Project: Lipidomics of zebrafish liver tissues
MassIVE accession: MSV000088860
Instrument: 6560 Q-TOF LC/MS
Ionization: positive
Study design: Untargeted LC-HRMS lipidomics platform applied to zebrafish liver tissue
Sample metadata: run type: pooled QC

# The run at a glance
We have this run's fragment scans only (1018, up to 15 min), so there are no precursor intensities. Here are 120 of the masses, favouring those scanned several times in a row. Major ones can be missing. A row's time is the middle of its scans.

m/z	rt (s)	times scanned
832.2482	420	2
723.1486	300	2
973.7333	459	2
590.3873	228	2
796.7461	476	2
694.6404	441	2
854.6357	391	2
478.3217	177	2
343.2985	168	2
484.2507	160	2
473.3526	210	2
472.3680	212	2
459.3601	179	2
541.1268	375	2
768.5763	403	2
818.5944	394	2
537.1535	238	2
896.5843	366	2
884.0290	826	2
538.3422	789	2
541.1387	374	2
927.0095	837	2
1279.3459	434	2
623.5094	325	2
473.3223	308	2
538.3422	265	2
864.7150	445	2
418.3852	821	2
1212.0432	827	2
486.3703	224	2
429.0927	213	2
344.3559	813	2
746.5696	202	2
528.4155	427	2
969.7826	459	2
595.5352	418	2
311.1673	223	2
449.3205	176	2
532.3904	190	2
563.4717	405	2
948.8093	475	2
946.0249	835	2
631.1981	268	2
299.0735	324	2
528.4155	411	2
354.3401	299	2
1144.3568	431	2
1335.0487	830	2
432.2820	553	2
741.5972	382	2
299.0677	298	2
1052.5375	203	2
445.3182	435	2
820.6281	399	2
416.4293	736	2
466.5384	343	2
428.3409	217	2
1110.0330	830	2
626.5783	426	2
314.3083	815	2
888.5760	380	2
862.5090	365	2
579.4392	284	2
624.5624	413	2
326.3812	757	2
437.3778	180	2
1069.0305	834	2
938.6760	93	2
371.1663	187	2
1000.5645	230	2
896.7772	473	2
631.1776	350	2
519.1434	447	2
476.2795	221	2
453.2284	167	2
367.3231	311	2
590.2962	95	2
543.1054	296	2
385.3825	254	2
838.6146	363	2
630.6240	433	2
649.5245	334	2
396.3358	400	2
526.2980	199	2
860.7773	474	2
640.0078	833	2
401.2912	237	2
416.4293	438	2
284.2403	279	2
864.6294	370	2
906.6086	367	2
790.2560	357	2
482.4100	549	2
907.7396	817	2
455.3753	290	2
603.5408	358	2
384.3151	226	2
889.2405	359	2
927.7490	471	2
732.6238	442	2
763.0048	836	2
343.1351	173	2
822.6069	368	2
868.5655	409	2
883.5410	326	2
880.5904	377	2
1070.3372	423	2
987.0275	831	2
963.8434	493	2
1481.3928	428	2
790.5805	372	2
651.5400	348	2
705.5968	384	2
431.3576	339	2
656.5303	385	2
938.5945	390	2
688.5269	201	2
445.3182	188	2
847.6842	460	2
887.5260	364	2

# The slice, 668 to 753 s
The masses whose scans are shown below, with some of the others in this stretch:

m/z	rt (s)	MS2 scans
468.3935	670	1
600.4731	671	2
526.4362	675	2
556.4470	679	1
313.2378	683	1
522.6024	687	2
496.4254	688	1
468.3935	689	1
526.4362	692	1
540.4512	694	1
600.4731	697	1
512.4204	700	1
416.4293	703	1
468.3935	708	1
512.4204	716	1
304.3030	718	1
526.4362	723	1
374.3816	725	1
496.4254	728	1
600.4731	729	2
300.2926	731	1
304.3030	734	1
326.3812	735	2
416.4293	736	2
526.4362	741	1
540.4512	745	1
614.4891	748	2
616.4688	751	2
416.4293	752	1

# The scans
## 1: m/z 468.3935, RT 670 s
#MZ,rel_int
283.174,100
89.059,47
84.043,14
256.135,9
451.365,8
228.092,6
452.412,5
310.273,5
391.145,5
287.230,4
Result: Ion C24H54NO7+, likely [M+NH4]+ of C24H50O7; structure open. Likely class: Organooxygen compounds.
Peak formulas, by exact mass:
- 451.365 C24H51O7+ (loss of NH3)
- 283.174 C12H27O7+ (loss of C12H27N)
Ranked candidates for C24H50O7 [M+NH4]+:
- Hexaethylene glycol monododecyl ether, CCCCCCCCCCCCOCCOCCOCCOCCOCCOCCO, p=0.25
- CCCCCCCCCCC(C)OCCOCCOCCOCCOCCOCCO (in silico), p=0.04
- CCCCCCCC(CCCC)OCCOCCOCCOCCOCCOCCO, p=0.03
- other, p=0.68

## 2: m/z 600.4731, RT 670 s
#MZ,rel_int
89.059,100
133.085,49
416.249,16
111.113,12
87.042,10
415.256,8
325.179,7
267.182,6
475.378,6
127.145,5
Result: [M+NH4]+ of C30H62O10: Polidocanol, CCCCCCCCCCCCOCCOCCOCCOCCOCCOCCOCCOCCOCCO, or an isomer much like it. Likely class: Organooxygen compounds.
Peak formulas, by exact mass:
- 416.249 C17H38NO10+ (loss of C13H28)
- 415.256 C18H39O10+ (loss of C12H27N)
- 133.085 C6H13O3+
- 89.059 C4H9O2+
Ranked candidates for C30H62O10 [M+NH4]+:
- Polidocanol, CCCCCCCCCCCCOCCOCCOCCOCCOCCOCCOCCOCCOCCO, p=0.40
- other, p=0.60

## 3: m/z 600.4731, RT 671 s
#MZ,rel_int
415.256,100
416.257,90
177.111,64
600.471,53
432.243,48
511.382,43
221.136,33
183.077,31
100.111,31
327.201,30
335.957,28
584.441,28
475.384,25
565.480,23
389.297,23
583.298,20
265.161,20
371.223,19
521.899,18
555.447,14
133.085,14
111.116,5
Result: [M+NH4]+ of C30H62O10; a weak lead is Polidocanol, CCCCCCCCCCCCOCCOCCOCCOCCOCCOCCOCCOCCOCCO or something close to it.

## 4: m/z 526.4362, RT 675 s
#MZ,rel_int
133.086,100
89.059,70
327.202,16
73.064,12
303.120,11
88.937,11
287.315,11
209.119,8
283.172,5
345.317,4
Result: Ion C27H60NO8+, likely [M+NH4]+ of C27H56O8; structure open. Likely class: Organooxygen compounds.
Peak formulas, by exact mass:
- 327.202 C14H31O8+ (loss of C13H29N)
- 73.064 C4H9O+

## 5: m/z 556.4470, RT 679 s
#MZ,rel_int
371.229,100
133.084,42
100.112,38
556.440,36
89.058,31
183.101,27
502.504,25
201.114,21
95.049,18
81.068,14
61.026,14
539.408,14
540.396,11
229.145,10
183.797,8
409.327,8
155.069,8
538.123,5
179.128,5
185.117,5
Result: Ion formula C28H62NO9+; adduct and structure open. Likely class: Organooxygen compounds.
Peak formulas, by exact mass:
- 556.440 precursor
- 371.229 C16H35O9+ (loss of C12H27N)
- 229.145 C15H19NO+•
- 201.114 C13H15NO+•
- 185.117 C10H17O3+
- 183.101 C10H15O3+
- 179.128 C8H19O4+
- 95.049 C6H7O+

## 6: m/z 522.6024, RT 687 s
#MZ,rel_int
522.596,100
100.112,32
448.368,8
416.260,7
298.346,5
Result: Ion formula C36H76N+; adduct and structure open. Likely class: Organonitrogen compounds.
Peak formulas, by exact mass:
- 522.596 precursor
- 298.346 C20H44N+
- 100.112 C6H14N+

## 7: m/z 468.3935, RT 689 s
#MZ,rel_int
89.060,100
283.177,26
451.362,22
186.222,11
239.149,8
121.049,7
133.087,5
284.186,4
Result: Ion C24H54NO7+, likely [M+NH4]+ of C24H50O7; structure open. Likely class: Organooxygen compounds.
Peak formulas, by exact mass:
- 451.362 C24H51O7+ (loss of NH3)
- 239.149 C10H23O6+
- 186.222 C12H28N+
- 121.049 C4H9O4+
Ranked candidates for C24H50O7 [M+NH4]+:
- Hexaethylene glycol monododecyl ether, CCCCCCCCCCCCOCCOCCOCCOCCOCCOCCO, p=0.29
- other, p=0.71

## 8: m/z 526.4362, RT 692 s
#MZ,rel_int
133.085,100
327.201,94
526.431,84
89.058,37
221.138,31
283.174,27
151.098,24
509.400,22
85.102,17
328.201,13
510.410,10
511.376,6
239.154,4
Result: Ion formula C27H60NO8+; adduct and structure open. Likely class: Organooxygen compounds.
Peak formulas, by exact mass:
- 526.431 precursor
- 327.201 C14H31O8+ (loss of C13H29N)
- 283.174 C12H27O7+
- 151.098 C9H13NO+•

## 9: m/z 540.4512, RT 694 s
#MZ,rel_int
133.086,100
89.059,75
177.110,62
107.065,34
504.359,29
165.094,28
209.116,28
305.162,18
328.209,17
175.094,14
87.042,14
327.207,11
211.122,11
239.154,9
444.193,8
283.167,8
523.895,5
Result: Ion C28H62NO8+, likely [M+NH4]+ of C28H58O8; structure open.

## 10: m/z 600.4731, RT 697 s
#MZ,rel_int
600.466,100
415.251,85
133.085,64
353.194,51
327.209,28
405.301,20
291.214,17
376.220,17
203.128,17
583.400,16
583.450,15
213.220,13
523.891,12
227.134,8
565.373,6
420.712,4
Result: [M+NH4]+ of C30H62O10; probably Polidocanol, CCCCCCCCCCCCOCCOCCOCCOCCOCCOCCOCCOCCOCCO or a near isomer. Likely class: Organooxygen compounds.
Peak formulas, by exact mass:
- 600.466 precursor
- 415.251 C18H39O10+ (loss of C12H27N)
- 213.220 C14H29O+
- 203.128 C10H19O4+
- 133.085 C6H13O3+

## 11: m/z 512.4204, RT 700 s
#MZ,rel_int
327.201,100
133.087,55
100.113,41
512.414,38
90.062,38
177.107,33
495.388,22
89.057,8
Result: Ion C26H58NO8+, likely [M+NH4]+ of C26H54O8; structure open. Likely class: Organooxygen compounds.
Peak formulas, by exact mass:
- 512.414 precursor
- 495.388 C26H55O8+ (loss of NH3)
- 327.201 C14H31O8+ (loss of C12H27N)
- 133.087 C6H13O3+
Ranked candidates for C26H54O8 [M+NH4]+:
- Dodecylheptaglycol, CCCCCCCCCCCCOCCOCCOCCOCCOCCOCCOCCO, p=0.17
- CCCCCCCCCCC(C)OCCOCCOCCOCCOCCOCCOCCO (in silico), p=0.07
- CCCCCCCC(CCCC)OCCOCCOCCOCCOCCOCCOCCO, p=0.06
- other, p=0.70

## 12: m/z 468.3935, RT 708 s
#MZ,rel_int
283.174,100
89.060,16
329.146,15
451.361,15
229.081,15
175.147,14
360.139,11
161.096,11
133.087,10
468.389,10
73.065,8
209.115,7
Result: Ion C24H54NO7+, likely [M+NH4]+ of C24H50O7; structure open. Likely class: Organooxygen compounds.
Peak formulas, by exact mass:
- 468.389 precursor
- 451.361 C24H51O7+ (loss of NH3)
- 283.174 C12H27O7+ (loss of C12H27N)
- 175.147 C13H19+
- 161.096 C11H13O+
- 73.065 C4H9O+
Ranked candidates for C24H50O7 [M+NH4]+:
- Hexaethylene glycol monododecyl ether, CCCCCCCCCCCCOCCOCCOCCOCCOCCOCCO, p=0.26
- CCCCCCCCCCC(C)OCCOCCOCCOCCOCCOCCO (in silico), p=0.04
- CCCCCCCC(CCCC)OCCOCCOCCOCCOCCOCCO, p=0.03
- other, p=0.67

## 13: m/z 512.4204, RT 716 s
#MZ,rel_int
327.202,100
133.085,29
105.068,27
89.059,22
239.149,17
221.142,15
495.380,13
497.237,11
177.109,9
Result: Ion C26H58NO8+, likely [M+NH4]+ of C26H54O8; structure open. Likely class: Organooxygen compounds.
Peak formulas, by exact mass:
- 327.202 C14H31O8+ (loss of C12H27N)
- 239.149 C10H23O6+
- 221.142 C13H19NO2+•
- 89.059 C4H9O2+
Ranked candidates for C26H54O8 [M+NH4]+:
- Dodecylheptaglycol, CCCCCCCCCCCCOCCOCCOCCOCCOCCOCCOCCO, p=0.17
- CCCCCCCCCCC(C)OCCOCCOCCOCCOCCOCCOCCO (in silico), p=0.07
- CCCCCCCC(CCCC)OCCOCCOCCOCCOCCOCCOCCO, p=0.06
- other, p=0.70

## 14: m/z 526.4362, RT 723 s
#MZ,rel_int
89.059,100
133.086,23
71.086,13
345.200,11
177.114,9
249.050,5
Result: Ion C27H60NO8+, likely [M+NH4]+ of C27H56O8; structure open. Likely class: Organooxygen compounds.
Peak formulas, by exact mass:
- 71.086 C5H11+
Ranked candidates for C27H56O8 [M+NH4]+:
- CCCCCCCCCCCCCOCCOCCOCCOCCOCCOCCOCCO, p=0.19
- CCCCCCCCCCCC(C)OCCOCCOCCOCCOCCOCCOCCO (in silico), p=0.10
- other, p=0.71

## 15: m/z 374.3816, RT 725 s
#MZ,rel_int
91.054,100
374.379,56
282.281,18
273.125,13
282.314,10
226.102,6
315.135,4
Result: Ion formula C26H48N+; adduct and structure open.
Peak formulas, by exact mass:
- 374.379 precursor
- 282.314 C19H40N+ (loss of C7H8)
- 91.054 C7H7+
Ranked candidates:
- benzyl-heptadecyl-dimethylazanium, CCCCCCCCCCCCCCCCC[N+](C)(C)Cc1ccccc1 as [M]+, p=0.39
- N-benzyl-N-methyloctadecan-1-amine, CCCCCCCCCCCCCCCCCCN(C)Cc1ccccc1 as [M+H]+, p=0.12
- N-benzylnonadecan-2-amine, CCCCCCCCCCCCCCCCCC(C)NCc1ccccc1 as [M+H]+, p=0.08
- N-benzylnonadecan-1-amine, CCCCCCCCCCCCCCCCCCCNCc1ccccc1 as [M+H]+ (in silico), p=0.06
- other, p=0.35

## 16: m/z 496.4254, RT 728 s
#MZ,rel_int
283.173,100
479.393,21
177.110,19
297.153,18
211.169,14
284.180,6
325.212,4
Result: Ion C26H58NO7+, likely [M+NH4]+ of C26H54O7; structure open.
Peak formulas, by exact mass:
- 479.393 C26H55O7+ (loss of NH3)
- 283.173 C12H27O7+
- 211.169 C13H23O2+
Ranked candidates for C26H54O7 [M+NH4]+:
- 3,6,9,12,15,18-Hexaoxadotriacontan-1-ol, CCCCCCCCCCCCCCOCCOCCOCCOCCOCCOCCO, p=0.28
- CCCCCCCCCCCCC(C)OCCOCCOCCOCCOCCOCCO (in silico), p=0.05
- other, p=0.67

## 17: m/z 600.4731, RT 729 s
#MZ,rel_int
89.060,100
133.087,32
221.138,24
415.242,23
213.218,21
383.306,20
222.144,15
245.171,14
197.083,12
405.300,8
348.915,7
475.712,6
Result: Ion formula C30H66NO10+; adduct and structure open. Likely class: Organooxygen compounds.
Peak formulas, by exact mass:
- 221.138 C10H21O5+
- 89.060 C4H9O2+

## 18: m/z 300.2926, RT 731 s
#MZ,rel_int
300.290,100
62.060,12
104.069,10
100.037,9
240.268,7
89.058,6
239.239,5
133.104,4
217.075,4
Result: [M+H]+ of NAE 16:0, C18H37NO2 (rule-based lipid annotation).
Peak formulas, by exact mass:
- 300.290 precursor
- 240.268 C16H34N+ (loss of C2H4O2)
- 62.060 C2H8NO+

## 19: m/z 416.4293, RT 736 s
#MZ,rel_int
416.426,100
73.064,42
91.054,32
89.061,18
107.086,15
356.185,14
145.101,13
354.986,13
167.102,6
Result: Low-mass fragments fit 145.101 C11H13+, 107.086 C8H11+, 91.054 C7H7+. Possible markers: 91.054 (benzyl or tropylium). No confident formula. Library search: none.

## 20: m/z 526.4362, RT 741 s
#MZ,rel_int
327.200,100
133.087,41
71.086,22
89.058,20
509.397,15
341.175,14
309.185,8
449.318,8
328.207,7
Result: Tentative composition C27H60NO8+. This scan alone may not settle the call.
Peak formulas, by exact mass:
- 327.200 C14H31O8+ (loss of C13H29N)
- 71.086 C5H11+
Ranked candidates for C27H56O8 [M+NH4]+:
- CCCCCCCCCCCCCOCCOCCOCCOCCOCCOCCOCCO, p=0.11
- CCCCCCCCCCCC(C)OCCOCCOCCOCCOCCOCCOCCO (in silico), p=0.03
- CC(C)CCCCCCCCCCOCCOCCOCCOCCOCCOCCOCCO, p=0.03
- other, p=0.83

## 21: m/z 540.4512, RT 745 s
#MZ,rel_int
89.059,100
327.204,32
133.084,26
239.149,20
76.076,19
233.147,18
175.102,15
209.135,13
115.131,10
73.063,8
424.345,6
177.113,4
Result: Ion C28H62NO8+, likely [M+NH4]+ of C28H58O8; structure open. Likely class: Organooxygen compounds. This scan alone may not settle the call.
Peak formulas, by exact mass:
- 239.149 C10H23O6+
Ranked candidates for C28H58O8 [M+NH4]+:
- CCCCCCCCCCCCCCOCCOCCOCCOCCOCCOCCOCCO, p=0.33
- other, p=0.67

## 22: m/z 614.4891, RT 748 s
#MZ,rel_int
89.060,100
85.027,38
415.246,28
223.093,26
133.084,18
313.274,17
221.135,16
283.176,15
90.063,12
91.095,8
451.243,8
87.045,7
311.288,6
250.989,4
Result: Ion C31H68NO10+, likely [M+NH4]+ of C31H64O10; structure open.

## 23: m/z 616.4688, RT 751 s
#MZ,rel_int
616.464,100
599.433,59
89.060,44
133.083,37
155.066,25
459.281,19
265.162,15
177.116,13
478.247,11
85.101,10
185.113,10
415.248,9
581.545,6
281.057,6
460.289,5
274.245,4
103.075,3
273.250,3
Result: [M+NH4]+ of C30H62O11; a weak lead is CCCCCCCCCCOCCOCCOCCOCCOCCOCCOCCOCCOCCOCCO or something close to it. This scan alone may not settle the call.
Peak formulas, by exact mass:
- 616.464 precursor
- 599.433 C30H63O11+ (loss of NH3)
- 459.281 C20H43O11+ (loss of C10H23N)
- 103.075 C5H11O2+
- 89.060 C4H9O2+
- 85.101 C6H13+

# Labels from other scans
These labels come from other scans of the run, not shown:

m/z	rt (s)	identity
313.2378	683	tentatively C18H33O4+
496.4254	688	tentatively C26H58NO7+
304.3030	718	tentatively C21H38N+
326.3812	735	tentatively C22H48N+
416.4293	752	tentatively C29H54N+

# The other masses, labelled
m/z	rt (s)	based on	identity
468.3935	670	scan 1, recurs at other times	probably C24H50O7 [M+NH4]+ (perhaps background, or a peak's tail)
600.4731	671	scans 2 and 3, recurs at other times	Polidocanol or an isomer, C30H62O10 [M+NH4]+, usually a lab contaminant (perhaps background, or a peak's tail)
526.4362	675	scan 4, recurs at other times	probably C27H56O8 [M+NH4]+ (perhaps background, or a peak's tail)
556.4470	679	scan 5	C28H62NO9+
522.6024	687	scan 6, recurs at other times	C36H76N+ (perhaps background, or a peak's tail)
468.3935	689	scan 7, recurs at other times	probably C24H50O7 [M+NH4]+ (perhaps background, or a peak's tail)
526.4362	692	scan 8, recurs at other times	C27H60NO8+ (perhaps background, or a peak's tail)
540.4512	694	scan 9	probably C28H58O8 [M+NH4]+
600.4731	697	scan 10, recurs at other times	likely Polidocanol or an isomer, C30H62O10 [M+NH4]+, usually a lab contaminant (perhaps background, or a peak's tail)
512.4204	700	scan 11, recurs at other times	probably C26H54O8 [M+NH4]+ (perhaps background, or a peak's tail)
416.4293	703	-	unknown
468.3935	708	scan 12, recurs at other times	probably C24H50O7 [M+NH4]+ (perhaps background, or a peak's tail)
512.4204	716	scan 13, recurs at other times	probably C26H54O8 [M+NH4]+ (perhaps background, or a peak's tail)
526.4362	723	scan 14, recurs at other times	probably C27H56O8 [M+NH4]+ (perhaps background, or a peak's tail)
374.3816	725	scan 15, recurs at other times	C26H48N+ (perhaps background, or a peak's tail)
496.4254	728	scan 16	probably C26H54O7 [M+NH4]+
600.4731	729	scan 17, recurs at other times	C30H66NO10+ (perhaps background, or a peak's tail)
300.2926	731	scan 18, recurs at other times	NAE 16:0, C18H37NO2 [M+H]+ (perhaps background, or a peak's tail)
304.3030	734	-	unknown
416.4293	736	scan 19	unknown
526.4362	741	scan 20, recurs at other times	tentatively C27H60NO8+ (perhaps background, or a peak's tail)
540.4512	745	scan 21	probably C28H58O8 [M+NH4]+
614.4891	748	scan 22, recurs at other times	probably C31H64O10 [M+NH4]+ (perhaps background, or a peak's tail)
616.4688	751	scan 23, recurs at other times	tentatively CCCCCCCCCCOCCOCCOCCOCCOCCOCCOCCOCCOCCOCCO or an isomer, C30H62O11 [M+NH4]+, usually a lab contaminant (perhaps background, or a peak's tail)